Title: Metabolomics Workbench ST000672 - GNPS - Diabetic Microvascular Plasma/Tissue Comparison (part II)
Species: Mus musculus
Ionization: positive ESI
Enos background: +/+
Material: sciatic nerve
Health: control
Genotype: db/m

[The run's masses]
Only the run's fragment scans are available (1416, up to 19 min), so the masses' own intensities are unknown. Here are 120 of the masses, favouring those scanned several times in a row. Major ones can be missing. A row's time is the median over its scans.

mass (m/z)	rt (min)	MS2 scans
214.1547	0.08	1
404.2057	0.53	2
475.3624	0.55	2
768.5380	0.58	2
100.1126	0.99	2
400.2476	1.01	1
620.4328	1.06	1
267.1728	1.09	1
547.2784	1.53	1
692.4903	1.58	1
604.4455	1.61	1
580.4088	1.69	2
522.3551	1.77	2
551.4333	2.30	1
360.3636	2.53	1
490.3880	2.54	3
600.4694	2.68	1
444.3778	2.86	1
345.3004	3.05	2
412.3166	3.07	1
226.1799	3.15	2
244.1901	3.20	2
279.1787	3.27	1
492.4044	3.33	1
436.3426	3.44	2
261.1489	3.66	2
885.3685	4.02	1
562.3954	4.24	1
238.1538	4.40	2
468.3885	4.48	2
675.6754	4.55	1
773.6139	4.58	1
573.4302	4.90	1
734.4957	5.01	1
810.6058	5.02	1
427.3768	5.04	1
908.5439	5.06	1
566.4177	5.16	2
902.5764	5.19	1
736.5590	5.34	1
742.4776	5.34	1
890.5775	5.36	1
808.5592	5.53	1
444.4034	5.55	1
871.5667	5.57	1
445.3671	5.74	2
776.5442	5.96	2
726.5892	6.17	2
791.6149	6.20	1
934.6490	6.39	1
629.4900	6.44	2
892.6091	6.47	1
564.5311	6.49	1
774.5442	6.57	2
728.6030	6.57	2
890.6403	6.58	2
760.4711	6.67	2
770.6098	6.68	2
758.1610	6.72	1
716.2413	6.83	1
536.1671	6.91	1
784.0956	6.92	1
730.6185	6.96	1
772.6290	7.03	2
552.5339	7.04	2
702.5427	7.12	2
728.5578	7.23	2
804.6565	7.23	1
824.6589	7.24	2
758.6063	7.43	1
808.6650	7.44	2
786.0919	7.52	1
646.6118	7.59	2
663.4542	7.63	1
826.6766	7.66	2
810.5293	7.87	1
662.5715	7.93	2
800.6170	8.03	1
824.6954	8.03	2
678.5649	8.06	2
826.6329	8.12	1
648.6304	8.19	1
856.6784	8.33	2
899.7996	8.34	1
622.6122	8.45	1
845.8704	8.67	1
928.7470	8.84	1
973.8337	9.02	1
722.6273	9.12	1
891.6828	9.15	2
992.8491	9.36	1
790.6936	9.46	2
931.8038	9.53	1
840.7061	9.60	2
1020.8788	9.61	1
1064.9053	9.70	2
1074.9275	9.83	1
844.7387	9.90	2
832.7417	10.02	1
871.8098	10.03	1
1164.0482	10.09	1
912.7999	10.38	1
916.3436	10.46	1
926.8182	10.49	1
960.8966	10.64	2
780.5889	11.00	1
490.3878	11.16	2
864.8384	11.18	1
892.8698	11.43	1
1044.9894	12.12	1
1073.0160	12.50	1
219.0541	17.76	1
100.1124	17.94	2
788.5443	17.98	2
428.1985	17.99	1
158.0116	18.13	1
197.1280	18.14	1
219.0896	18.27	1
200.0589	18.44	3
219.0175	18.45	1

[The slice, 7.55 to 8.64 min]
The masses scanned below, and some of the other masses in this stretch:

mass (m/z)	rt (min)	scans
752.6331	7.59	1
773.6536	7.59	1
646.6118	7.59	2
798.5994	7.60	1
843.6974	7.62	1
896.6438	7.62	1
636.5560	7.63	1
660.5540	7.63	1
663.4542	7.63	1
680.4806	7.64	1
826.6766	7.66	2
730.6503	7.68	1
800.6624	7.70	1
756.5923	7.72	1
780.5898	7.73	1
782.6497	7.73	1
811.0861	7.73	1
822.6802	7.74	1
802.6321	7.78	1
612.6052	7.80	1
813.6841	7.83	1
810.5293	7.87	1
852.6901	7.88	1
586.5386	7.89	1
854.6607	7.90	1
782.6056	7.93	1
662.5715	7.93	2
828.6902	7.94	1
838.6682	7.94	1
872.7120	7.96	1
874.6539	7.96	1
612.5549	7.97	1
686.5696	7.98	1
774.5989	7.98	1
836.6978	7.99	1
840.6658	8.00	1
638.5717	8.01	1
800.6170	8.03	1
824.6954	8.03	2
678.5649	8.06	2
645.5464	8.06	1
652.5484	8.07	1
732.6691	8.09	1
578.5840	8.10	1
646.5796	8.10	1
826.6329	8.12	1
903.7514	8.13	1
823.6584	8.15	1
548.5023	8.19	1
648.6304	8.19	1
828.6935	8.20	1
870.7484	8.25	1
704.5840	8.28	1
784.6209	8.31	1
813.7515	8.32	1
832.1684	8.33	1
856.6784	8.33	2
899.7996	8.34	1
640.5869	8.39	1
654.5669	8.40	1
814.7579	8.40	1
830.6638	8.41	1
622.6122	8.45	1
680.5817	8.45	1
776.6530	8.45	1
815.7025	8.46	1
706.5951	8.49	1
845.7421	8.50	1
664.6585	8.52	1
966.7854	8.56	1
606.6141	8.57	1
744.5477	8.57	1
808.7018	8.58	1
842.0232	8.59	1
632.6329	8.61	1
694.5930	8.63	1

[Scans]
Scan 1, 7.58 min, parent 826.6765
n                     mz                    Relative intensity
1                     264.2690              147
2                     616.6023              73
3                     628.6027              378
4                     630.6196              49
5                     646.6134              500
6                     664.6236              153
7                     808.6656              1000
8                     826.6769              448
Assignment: C48H92NO9+; most likely C48H91NO9 as [M+H]+. No structure assigned. (p = 0.99).
Peak formulas, by exact mass:
  264.2690: C18H34N+
  616.6023: C41H78NO2+
  628.6027: C42H78NO2+
  630.6196: C42H80NO2+
  646.6134: C42H80NO3+
  664.6236: C42H82NO4+
  808.6656: C48H90NO8+ (H2O lost)
  826.6769: precursor

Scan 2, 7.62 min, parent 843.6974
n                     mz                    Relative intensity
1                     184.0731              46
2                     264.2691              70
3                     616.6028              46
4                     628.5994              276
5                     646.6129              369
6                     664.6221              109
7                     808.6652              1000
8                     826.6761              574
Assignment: Comes out with scan 1, and the two masses fit one molecule, C48H91NO9, as [M+H]+ there and [M+NH4]+ here. Going by this scan only: Losses from the precursor: NH3 to 826.6761, H2O + NH3 to 808.6652. No confident formula. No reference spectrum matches.

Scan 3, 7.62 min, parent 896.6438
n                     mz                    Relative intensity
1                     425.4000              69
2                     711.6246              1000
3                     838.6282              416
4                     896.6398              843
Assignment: Best ion formula, uncertain: C50H91NO10P+. (p = 0.87).
Peak formulas, by exact mass:
  425.4000: C27H53O3+
  896.6398: precursor

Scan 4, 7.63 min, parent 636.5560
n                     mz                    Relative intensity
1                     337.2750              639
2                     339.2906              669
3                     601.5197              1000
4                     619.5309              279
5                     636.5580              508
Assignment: diacylglycerol; DG 18:1_18:2; C39H70O5; [M+NH4]+. Double-bond positions are not determined.
Peak formulas, by exact mass:
  337.2750: C21H37O3+
  339.2906: C21H39O3+
  601.5197: C39H69O4+ (H2O + NH3 lost)
  619.5309: C39H71O5+ (NH3 lost)
  636.5580: precursor

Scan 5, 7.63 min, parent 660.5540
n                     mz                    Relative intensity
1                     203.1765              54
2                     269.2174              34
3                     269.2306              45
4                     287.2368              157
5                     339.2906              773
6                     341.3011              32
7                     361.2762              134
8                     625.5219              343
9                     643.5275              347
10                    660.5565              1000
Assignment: Level 3: DG 18:1_20:4 | C41H70O5 | [M+NH4]+. Chain lengths come from the fragments; sn-positions and double-bond positions are open.
Peak formulas, by exact mass:
  287.2368: C20H31O+
  339.2906: C21H39O3+
  361.2762: C23H37O3+
  625.5219: C41H69O4+ (H2O + NH3 lost)
  643.5275: C41H71O5+ (NH3 lost)
  660.5565: precursor

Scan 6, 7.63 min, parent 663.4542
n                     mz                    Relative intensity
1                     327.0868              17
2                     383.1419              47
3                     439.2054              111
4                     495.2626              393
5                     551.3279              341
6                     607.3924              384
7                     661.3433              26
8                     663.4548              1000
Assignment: Neutral formula C42H63O4P ([M+H]+); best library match Tris(2,4-di-tert-butylphenyl)phosphate, SMILES CC(C)(C)c1ccc(OP(=O)(Oc2ccc(C(C)(C)C)cc2C(C)(C)C)Oc2ccc(C(C)(C)C)cc2C(C)(C)C)c(C(C)(C)C)c1. Class: Organic phosphoric acids and derivatives.
Peak formulas, by exact mass:
  383.1419: C22H24O4P+
  439.2054: C26H32O4P+
  551.3279: C34H48O4P+
  607.3924: C38H56O4P+ (C4H8 lost)
  663.4548: precursor

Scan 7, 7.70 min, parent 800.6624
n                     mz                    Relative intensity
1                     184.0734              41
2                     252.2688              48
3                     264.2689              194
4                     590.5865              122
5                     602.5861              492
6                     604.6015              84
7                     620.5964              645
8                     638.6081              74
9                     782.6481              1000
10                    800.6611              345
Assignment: C46H90NO9+; most likely C46H89NO9 as [M+H]+. No structure assigned. (p = 1.00).
Peak formulas, by exact mass:
  252.2688: C17H34N+
  264.2689: C18H34N+
  590.5865: C39H76NO2+
  602.5861: C40H76NO2+
  604.6015: C40H78NO2+
  620.5964: C40H78NO3+
  638.6081: C40H80NO4+
  782.6481: C46H88NO8+ (H2O lost)
  800.6611: precursor

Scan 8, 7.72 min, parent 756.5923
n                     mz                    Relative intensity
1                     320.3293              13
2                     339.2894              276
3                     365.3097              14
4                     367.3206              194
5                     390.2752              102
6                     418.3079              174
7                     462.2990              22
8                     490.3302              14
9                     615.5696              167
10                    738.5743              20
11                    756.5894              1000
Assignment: C43H83NO7P+; most likely C43H82NO7P as [M+H]+. No structure assigned. (p = 0.98). Likely class: Glycerophospholipids.
Peak formulas, by exact mass:
  339.2894: C21H39O3+
  367.3206: C23H43O3+
  390.2752: C24H38O4+•
  418.3079: C22H45NO4P+
  462.2990: C23H45NO6P+
  490.3302: C25H49NO6P+
  615.5696: C41H75O3+
  756.5894: precursor

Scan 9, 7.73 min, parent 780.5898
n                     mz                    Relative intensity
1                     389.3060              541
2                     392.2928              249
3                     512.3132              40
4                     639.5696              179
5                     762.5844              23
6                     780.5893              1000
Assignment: C45H83NO7P+; most likely C45H82NO7P as [M+H]+. No structure assigned. (p = 1.00). Likely class: Glycerophospholipids.
Peak formulas, by exact mass:
  389.3060: C25H41O3+
  392.2928: C20H43NO4P+
  512.3132: C27H47NO6P+
  639.5696: C43H75O3+
  762.5844: C45H81NO6P+ (H2O lost)
  780.5893: precursor

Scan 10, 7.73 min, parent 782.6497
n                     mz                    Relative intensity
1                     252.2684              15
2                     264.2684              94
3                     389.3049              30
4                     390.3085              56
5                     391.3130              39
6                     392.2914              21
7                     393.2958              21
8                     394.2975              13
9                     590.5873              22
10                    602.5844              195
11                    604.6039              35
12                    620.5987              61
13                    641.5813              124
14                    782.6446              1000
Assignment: Comes out with scan 7, and together they fit one molecule, C46H89NO9, as [M+H]+ there and [M+H-H2O]+ here. Without that clue: Fragments are those of a hexosylceramide. Mass fits HexCer 18:1;O2/22:1, C46H87NO8, as [M+H]+.
Peak formulas, by exact mass:
  252.2684: C17H34N+
  264.2684: C18H34N+
  389.3049: C25H41O3+
  392.2914: C24H40O4+•
  394.2975: C23H40NO4+
  590.5873: C39H76NO2+
  602.5844: C44H74+•
  604.6039: C40H78NO2+
  620.5987: C40H78NO3+
  782.6446: precursor

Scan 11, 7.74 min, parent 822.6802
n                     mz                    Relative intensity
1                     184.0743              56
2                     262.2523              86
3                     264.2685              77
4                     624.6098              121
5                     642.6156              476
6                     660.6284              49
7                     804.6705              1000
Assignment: C49H92NO8+; most likely C49H91NO8 as [M+H]+. No structure assigned. (p = 0.99). Likely class: Sphingolipids.
Peak formulas, by exact mass:
  262.2523: C18H32N+
  264.2685: C18H34N+
  624.6098: C43H78NO+
  660.6284: C43H82NO3+
  804.6705: C49H90NO7+ (H2O lost)

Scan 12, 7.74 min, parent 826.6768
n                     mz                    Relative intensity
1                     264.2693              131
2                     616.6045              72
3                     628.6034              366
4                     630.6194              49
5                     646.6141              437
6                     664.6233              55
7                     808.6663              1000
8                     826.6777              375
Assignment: C48H92NO9+; most likely C48H91NO9 as [M+H]+. No structure assigned. (p = 0.99).
Peak formulas, by exact mass:
  264.2693: C18H34N+
  616.6045: C41H78NO2+
  628.6034: C42H78NO2+
  630.6194: C42H80NO2+
  646.6141: C42H80NO3+
  664.6233: C42H82NO4+
  808.6663: C48H90NO8+ (H2O lost)
  826.6777: precursor

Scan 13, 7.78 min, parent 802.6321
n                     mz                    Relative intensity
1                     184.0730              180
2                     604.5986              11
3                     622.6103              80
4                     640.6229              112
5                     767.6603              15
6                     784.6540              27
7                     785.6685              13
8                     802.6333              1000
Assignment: PC 37:1, C45H88NO8P, [M+H]+; phosphatidylcholine by its class-specific fragments. Sum composition; the individual chains are not resolved.
Peak formulas, by exact mass:
  184.0730: C5H15NO4P+
  640.6229: C40H82NO4+
  802.6333: precursor

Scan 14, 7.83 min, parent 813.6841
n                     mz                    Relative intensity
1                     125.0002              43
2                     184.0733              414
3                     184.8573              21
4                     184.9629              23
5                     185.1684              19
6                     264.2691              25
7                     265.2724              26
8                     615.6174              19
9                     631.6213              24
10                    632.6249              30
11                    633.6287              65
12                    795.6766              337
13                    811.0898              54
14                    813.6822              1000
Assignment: [M+H]+ of SM 42:2;O2, C47H93N2O6P (rule-based lipid annotation).
Peak formulas, by exact mass:
  125.0002: C2H6O4P+
  184.0733: C5H15NO4P+
  264.2691: C18H34N+
  615.6174: C41H79N2O+
  633.6287: C41H81N2O2+
  795.6766: C47H92N2O5P+ (H2O lost)
  813.6822: precursor

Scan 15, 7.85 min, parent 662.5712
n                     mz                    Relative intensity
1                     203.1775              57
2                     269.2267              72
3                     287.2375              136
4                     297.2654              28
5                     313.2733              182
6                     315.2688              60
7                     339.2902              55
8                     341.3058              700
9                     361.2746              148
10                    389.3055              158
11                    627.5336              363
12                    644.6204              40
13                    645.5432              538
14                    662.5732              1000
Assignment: DG 38:4, C41H72O5, [M+NH4]+; diacylglycerol by its class-specific fragments.
Peak formulas, by exact mass:
  269.2267: C20H29+
  287.2375: C20H31O+
  313.2733: C19H37O3+
  315.2688: C22H35O+
  339.2902: C21H39O3+
  341.3058: C21H41O3+
  361.2746: C23H37O3+
  389.3055: C25H41O3+
  627.5336: C41H71O4+ (H2O + NH3 lost)
  645.5432: C41H73O5+ (NH3 lost)
  662.5732: precursor

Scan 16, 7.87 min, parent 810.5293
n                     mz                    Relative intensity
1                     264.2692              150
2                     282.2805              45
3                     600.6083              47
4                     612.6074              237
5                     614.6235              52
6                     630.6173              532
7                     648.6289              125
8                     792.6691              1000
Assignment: Best ion formula, uncertain: C44H77NO10P+. The call may need more than this one scan. Some main peaks are unassigned, so the spectrum may be mixed.

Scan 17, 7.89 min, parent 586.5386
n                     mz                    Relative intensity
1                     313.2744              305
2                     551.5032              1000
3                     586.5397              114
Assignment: diacylglycerol; DG 16:0_16:0; C35H68O5; [M+NH4]+.
Peak formulas, by exact mass:
  313.2744: C19H37O3+
  551.5032: C35H67O4+ (H2O + NH3 lost)
  586.5397: precursor

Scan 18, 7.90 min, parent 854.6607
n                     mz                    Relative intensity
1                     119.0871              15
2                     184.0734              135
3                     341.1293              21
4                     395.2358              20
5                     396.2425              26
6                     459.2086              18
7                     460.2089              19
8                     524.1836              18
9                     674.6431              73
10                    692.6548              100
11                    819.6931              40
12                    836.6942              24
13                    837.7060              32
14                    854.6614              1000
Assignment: Level 4: C49H93NO8P+.
Peak formulas, by exact mass:
  184.0734: C5H15NO4P+
  341.1293: C20H22O3P+
  396.2425: C22H37O4P+•
  692.6548: C44H86NO4+
  854.6614: precursor

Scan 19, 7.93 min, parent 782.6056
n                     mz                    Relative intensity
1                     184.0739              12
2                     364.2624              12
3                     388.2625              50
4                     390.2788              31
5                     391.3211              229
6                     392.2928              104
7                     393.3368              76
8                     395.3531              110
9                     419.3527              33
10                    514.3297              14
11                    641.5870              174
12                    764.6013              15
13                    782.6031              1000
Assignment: Composition C45H85NO7P+; not identified further. (p = 0.99). Likely class: Glycerophospholipids.
Peak formulas, by exact mass:
  184.0739: C5H15NO4P+
  391.3211: C25H43O3+
  392.2928: C20H43NO4P+
  393.3368: C25H45O3+
  395.3531: C25H47O3+
  419.3527: C27H47O3+
  514.3297: C27H49NO6P+
  641.5870: C43H77O3+
  764.6013: C45H83NO6P+ (H2O lost)
  782.6031: precursor

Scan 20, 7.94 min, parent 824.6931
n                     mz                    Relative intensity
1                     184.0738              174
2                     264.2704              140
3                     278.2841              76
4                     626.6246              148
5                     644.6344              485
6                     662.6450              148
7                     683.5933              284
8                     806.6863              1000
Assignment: Lipid HexCer 43:2;O2 (C49H93NO8, [M+H]+); chains and positions are not fixed. (p = 0.98).
Peak formulas, by exact mass:
  264.2704: C18H34N+
  278.2841: C19H36N+
  626.6246: C43H80NO+
  644.6344: C43H82NO2+
  662.6450: C43H84NO3+
  806.6863: C49H92NO7+ (H2O lost)

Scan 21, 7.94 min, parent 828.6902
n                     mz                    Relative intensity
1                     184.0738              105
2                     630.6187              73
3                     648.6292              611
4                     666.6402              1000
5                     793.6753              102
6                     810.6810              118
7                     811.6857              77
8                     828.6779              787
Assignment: C48H94NO9+; most likely C48H93NO9 as [M+H]+. No structure assigned. (p = 0.98). Likely class: Sphingolipids.
Peak formulas, by exact mass:
  630.6187: C42H80NO2+
  648.6292: C42H82NO3+
  666.6402: C42H84NO4+
  810.6810: C48H92NO8+ (H2O lost)

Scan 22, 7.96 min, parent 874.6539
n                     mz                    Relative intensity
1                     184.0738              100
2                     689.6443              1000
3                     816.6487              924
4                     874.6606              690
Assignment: C48H93NO10P+; most likely C48H92NO10P as [M+H]+. No structure assigned. (p = 1.00). Likely class: Glycerophospholipids.
Peak formulas, by exact mass:
  184.0738: C5H15NO4P+
  689.6443: C45H85O4+
  816.6487: C46H91NO8P+ (C2H2O2 lost)
  874.6606: precursor

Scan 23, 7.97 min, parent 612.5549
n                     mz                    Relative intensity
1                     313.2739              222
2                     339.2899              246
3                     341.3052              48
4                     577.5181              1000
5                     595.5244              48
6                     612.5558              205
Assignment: diacylglycerol; DG 16:0_18:1; C37H70O5; [M+NH4]+. Chain lengths come from the fragments; sn-positions and double-bond positions are open.
Peak formulas, by exact mass:
  313.2739: C19H37O3+
  339.2899: C21H39O3+
  341.3052: C21H41O3+
  577.5181: C37H69O4+ (H2O + NH3 lost)
  612.5558: precursor

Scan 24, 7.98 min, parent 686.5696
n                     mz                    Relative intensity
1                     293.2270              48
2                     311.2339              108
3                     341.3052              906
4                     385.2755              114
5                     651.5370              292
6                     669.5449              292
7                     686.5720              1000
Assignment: The fragments point to diacylglycerol: DG 18:0_22:6, C43H72O5, [M+NH4]+. Double-bond positions are not determined.
Peak formulas, by exact mass:
  293.2270: C22H29+
  341.3052: C21H41O3+
  385.2755: C25H37O3+
  651.5370: C43H71O4+ (H2O + NH3 lost)
  669.5449: C43H73O5+ (NH3 lost)
  686.5720: precursor

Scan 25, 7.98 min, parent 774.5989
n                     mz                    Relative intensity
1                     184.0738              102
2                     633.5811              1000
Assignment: Composition C43H85NO8P+; not identified further. (p = 0.96). Likely class: Glycerophospholipids.
Peak formulas, by exact mass:
  184.0738: C5H15NO4P+
  633.5811: C41H77O4+

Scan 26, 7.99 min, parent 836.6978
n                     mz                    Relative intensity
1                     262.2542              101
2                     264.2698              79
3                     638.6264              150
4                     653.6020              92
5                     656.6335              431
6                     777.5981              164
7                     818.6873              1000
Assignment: Composition C50H94NO8+; not identified further. (p = 0.99). Likely class: Sphingolipids.
Peak formulas, by exact mass:
  262.2542: C18H32N+
  264.2698: C18H34N+
  638.6264: C44H80NO+
  818.6873: C50H92NO7+ (H2O lost)

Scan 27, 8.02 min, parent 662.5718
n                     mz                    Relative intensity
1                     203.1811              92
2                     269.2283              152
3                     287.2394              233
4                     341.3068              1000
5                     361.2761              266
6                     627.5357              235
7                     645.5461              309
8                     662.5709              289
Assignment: diacylglycerol; DG 18:0_20:4; C41H72O5; [M+NH4]+. Double-bond positions are not determined.
Peak formulas, by exact mass:
  203.1811: C15H23+
  269.2283: C20H29+
  287.2394: C20H31O+
  341.3068: C21H41O3+
  361.2761: C23H37O3+
  627.5357: C41H71O4+ (H2O + NH3 lost)
  645.5461: C41H73O5+ (NH3 lost)
  662.5709: precursor

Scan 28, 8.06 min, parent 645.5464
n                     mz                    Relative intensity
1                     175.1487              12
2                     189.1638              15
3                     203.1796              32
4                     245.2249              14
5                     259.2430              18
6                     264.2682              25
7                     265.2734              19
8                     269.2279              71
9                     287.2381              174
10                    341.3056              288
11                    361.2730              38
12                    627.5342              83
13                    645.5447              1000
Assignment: Composition C41H73O5+; not identified further. (p = 0.99). Likely class: Glycerolipids.
Peak formulas, by exact mass:
  175.1487: C13H19+
  189.1638: C14H21+
  203.1796: C15H23+
  259.2430: C19H31+
  269.2279: C20H29+
  287.2381: C20H31O+
  341.3056: C21H41O3+
  361.2730: C23H37O3+
  627.5342: C41H71O4+ (H2O lost)
  645.5447: precursor

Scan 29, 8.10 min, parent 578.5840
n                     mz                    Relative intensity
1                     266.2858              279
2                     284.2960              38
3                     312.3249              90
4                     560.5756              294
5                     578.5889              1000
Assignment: Composition C38H76NO2+; not identified further. (p = 1.00).
Peak formulas, by exact mass:
  266.2858: C18H36N+
  284.2960: C18H38NO+
  560.5756: C38H74NO+ (H2O lost)
  578.5889: precursor

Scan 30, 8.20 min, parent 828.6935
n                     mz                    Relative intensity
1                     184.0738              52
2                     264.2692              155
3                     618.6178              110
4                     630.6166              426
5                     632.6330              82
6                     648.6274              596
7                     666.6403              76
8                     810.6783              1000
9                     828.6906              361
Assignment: Composition C48H94NO9+; not identified further. (p = 1.00). Likely class: Sphingolipids.
Peak formulas, by exact mass:
  264.2692: C18H34N+
  618.6178: C41H80NO2+
  630.6166: C42H80NO2+
  632.6330: C42H82NO2+
  648.6274: C42H82NO3+
  666.6403: C42H84NO4+
  828.6906: precursor

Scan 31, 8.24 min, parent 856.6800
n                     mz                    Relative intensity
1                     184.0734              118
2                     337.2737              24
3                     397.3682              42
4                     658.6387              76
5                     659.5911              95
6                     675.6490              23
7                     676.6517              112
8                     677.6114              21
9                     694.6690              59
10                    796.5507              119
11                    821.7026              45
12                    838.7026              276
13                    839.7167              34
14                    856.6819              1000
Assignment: Best ion formula, uncertain: C49H95NO8P+. This scan alone may not settle the call. (p = 0.71).
Peak formulas, by exact mass:
  184.0734: C5H15NO4P+
  337.2737: C21H37O3+
  397.3682: C25H49O3+
  658.6387: C40H84NO5+
  675.6490: C48H83O+
  677.6114: C43H81O5+
  856.6819: precursor

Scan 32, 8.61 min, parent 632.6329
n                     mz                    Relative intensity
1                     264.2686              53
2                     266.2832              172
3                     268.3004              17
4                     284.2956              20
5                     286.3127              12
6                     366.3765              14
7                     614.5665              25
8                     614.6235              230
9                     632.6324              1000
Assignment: Composition C42H82NO2+; not identified further. (p = 1.00).
Peak formulas, by exact mass:
  264.2686: C18H34N+
  268.3004: C18H38N+
  284.2956: C18H38NO+
  286.3127: C18H40NO+
  366.3765: C24H48NO+
  614.6235: C42H80NO+ (H2O lost)
  632.6324: precursor

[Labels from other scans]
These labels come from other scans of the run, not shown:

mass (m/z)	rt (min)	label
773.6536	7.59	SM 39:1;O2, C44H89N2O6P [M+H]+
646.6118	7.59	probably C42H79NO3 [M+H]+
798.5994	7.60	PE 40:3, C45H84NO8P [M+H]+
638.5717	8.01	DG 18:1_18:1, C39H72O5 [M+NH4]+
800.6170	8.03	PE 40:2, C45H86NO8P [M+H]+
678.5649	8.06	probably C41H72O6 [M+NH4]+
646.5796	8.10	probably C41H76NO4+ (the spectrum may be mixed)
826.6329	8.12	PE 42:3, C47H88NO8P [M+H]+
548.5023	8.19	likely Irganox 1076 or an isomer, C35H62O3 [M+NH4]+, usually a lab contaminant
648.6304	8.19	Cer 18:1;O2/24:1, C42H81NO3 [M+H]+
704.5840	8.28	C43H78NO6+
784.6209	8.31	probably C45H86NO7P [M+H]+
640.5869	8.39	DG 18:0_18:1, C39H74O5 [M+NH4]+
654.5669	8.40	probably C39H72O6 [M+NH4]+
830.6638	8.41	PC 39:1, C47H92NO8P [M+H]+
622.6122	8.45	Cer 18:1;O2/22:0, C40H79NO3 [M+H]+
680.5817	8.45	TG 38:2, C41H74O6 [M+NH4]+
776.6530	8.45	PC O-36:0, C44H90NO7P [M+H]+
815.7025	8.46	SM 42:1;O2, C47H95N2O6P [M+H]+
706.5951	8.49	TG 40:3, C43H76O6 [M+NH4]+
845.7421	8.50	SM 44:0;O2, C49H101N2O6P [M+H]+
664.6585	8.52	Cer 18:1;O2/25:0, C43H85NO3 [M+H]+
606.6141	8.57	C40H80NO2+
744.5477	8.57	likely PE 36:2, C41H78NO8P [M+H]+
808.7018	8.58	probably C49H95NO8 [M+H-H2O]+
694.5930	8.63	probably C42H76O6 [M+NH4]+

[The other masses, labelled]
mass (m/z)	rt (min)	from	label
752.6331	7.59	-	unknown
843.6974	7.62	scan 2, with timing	probably [M+NH4]+ of the molecule that gives 826.6766 (C48H91NO9)
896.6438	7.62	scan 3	tentatively C50H91NO10P+
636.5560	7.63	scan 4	DG 18:1_18:2, C39H70O5 [M+NH4]+
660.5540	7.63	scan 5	DG 18:1_20:4, C41H70O5 [M+NH4]+
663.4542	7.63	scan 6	putatively Tris(2,4-di-tert-butylphenyl)phosphate, C42H63O4P [M+H]+, usually a lab contaminant
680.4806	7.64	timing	probably [M+NH4]+ of the molecule that gives 663.4542 (putatively Tris(2,4-di-tert-butylphenyl)phosphate), usually a lab contaminant
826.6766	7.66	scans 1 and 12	probably C48H91NO9 [M+H]+
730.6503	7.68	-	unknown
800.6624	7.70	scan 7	probably C46H89NO9 [M+H]+
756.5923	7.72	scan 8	probably C43H82NO7P [M+H]+
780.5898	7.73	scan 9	probably C45H82NO7P [M+H]+
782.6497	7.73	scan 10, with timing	HexCer 18:1;O2/22:1, C46H87NO8 [M+H]+, though it may just be [M+H-H2O]+ of the molecule that gives 800.6624 (C46H89NO9)
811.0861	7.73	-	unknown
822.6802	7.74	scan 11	probably C49H91NO8 [M+H]+
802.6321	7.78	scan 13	PC 37:1, C45H88NO8P [M+H]+
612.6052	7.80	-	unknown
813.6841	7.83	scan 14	SM 42:2;O2, C47H93N2O6P [M+H]+
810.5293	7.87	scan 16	tentatively C44H77NO10P+ (the spectrum may be mixed)
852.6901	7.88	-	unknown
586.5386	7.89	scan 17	DG 16:0_16:0, C35H68O5 [M+NH4]+
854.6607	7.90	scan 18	C49H93NO8P+
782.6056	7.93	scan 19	C45H85NO7P+
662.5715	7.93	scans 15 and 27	DG 38:4, C41H72O5 [M+NH4]+
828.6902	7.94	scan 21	probably C48H93NO9 [M+H]+
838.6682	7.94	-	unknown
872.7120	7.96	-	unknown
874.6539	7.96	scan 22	probably C48H92NO10P [M+H]+
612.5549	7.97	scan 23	DG 16:0_18:1, C37H70O5 [M+NH4]+
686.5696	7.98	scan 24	DG 18:0_22:6, C43H72O5 [M+NH4]+
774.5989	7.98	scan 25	C43H85NO8P+
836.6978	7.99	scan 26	C50H94NO8+
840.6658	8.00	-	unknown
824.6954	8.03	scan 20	HexCer 43:2;O2, C49H93NO8 [M+H]+
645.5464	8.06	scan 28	C41H73O5+
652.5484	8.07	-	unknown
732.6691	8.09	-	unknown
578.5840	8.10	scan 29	C38H76NO2+
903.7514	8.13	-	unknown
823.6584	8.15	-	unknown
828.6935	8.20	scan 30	C48H94NO9+
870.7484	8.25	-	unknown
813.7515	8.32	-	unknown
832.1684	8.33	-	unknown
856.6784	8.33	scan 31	tentatively C49H95NO8P+
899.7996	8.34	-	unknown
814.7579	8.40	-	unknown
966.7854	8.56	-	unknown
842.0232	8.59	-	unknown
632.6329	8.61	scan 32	C42H82NO2+

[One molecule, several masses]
- At 7.63 min, 2 masses probably come from one molecule, putatively Tris(2,4-di-tert-butylphenyl)phosphate (C42H63O4P), usually a lab contaminant: 663.4542 [M+H]+ and 680.4806 [M+NH4]+.
- At 7.66 min, 2 masses probably come from one molecule, C48H91NO9: 826.6766 [M+H]+ and 843.6974 [M+NH4]+.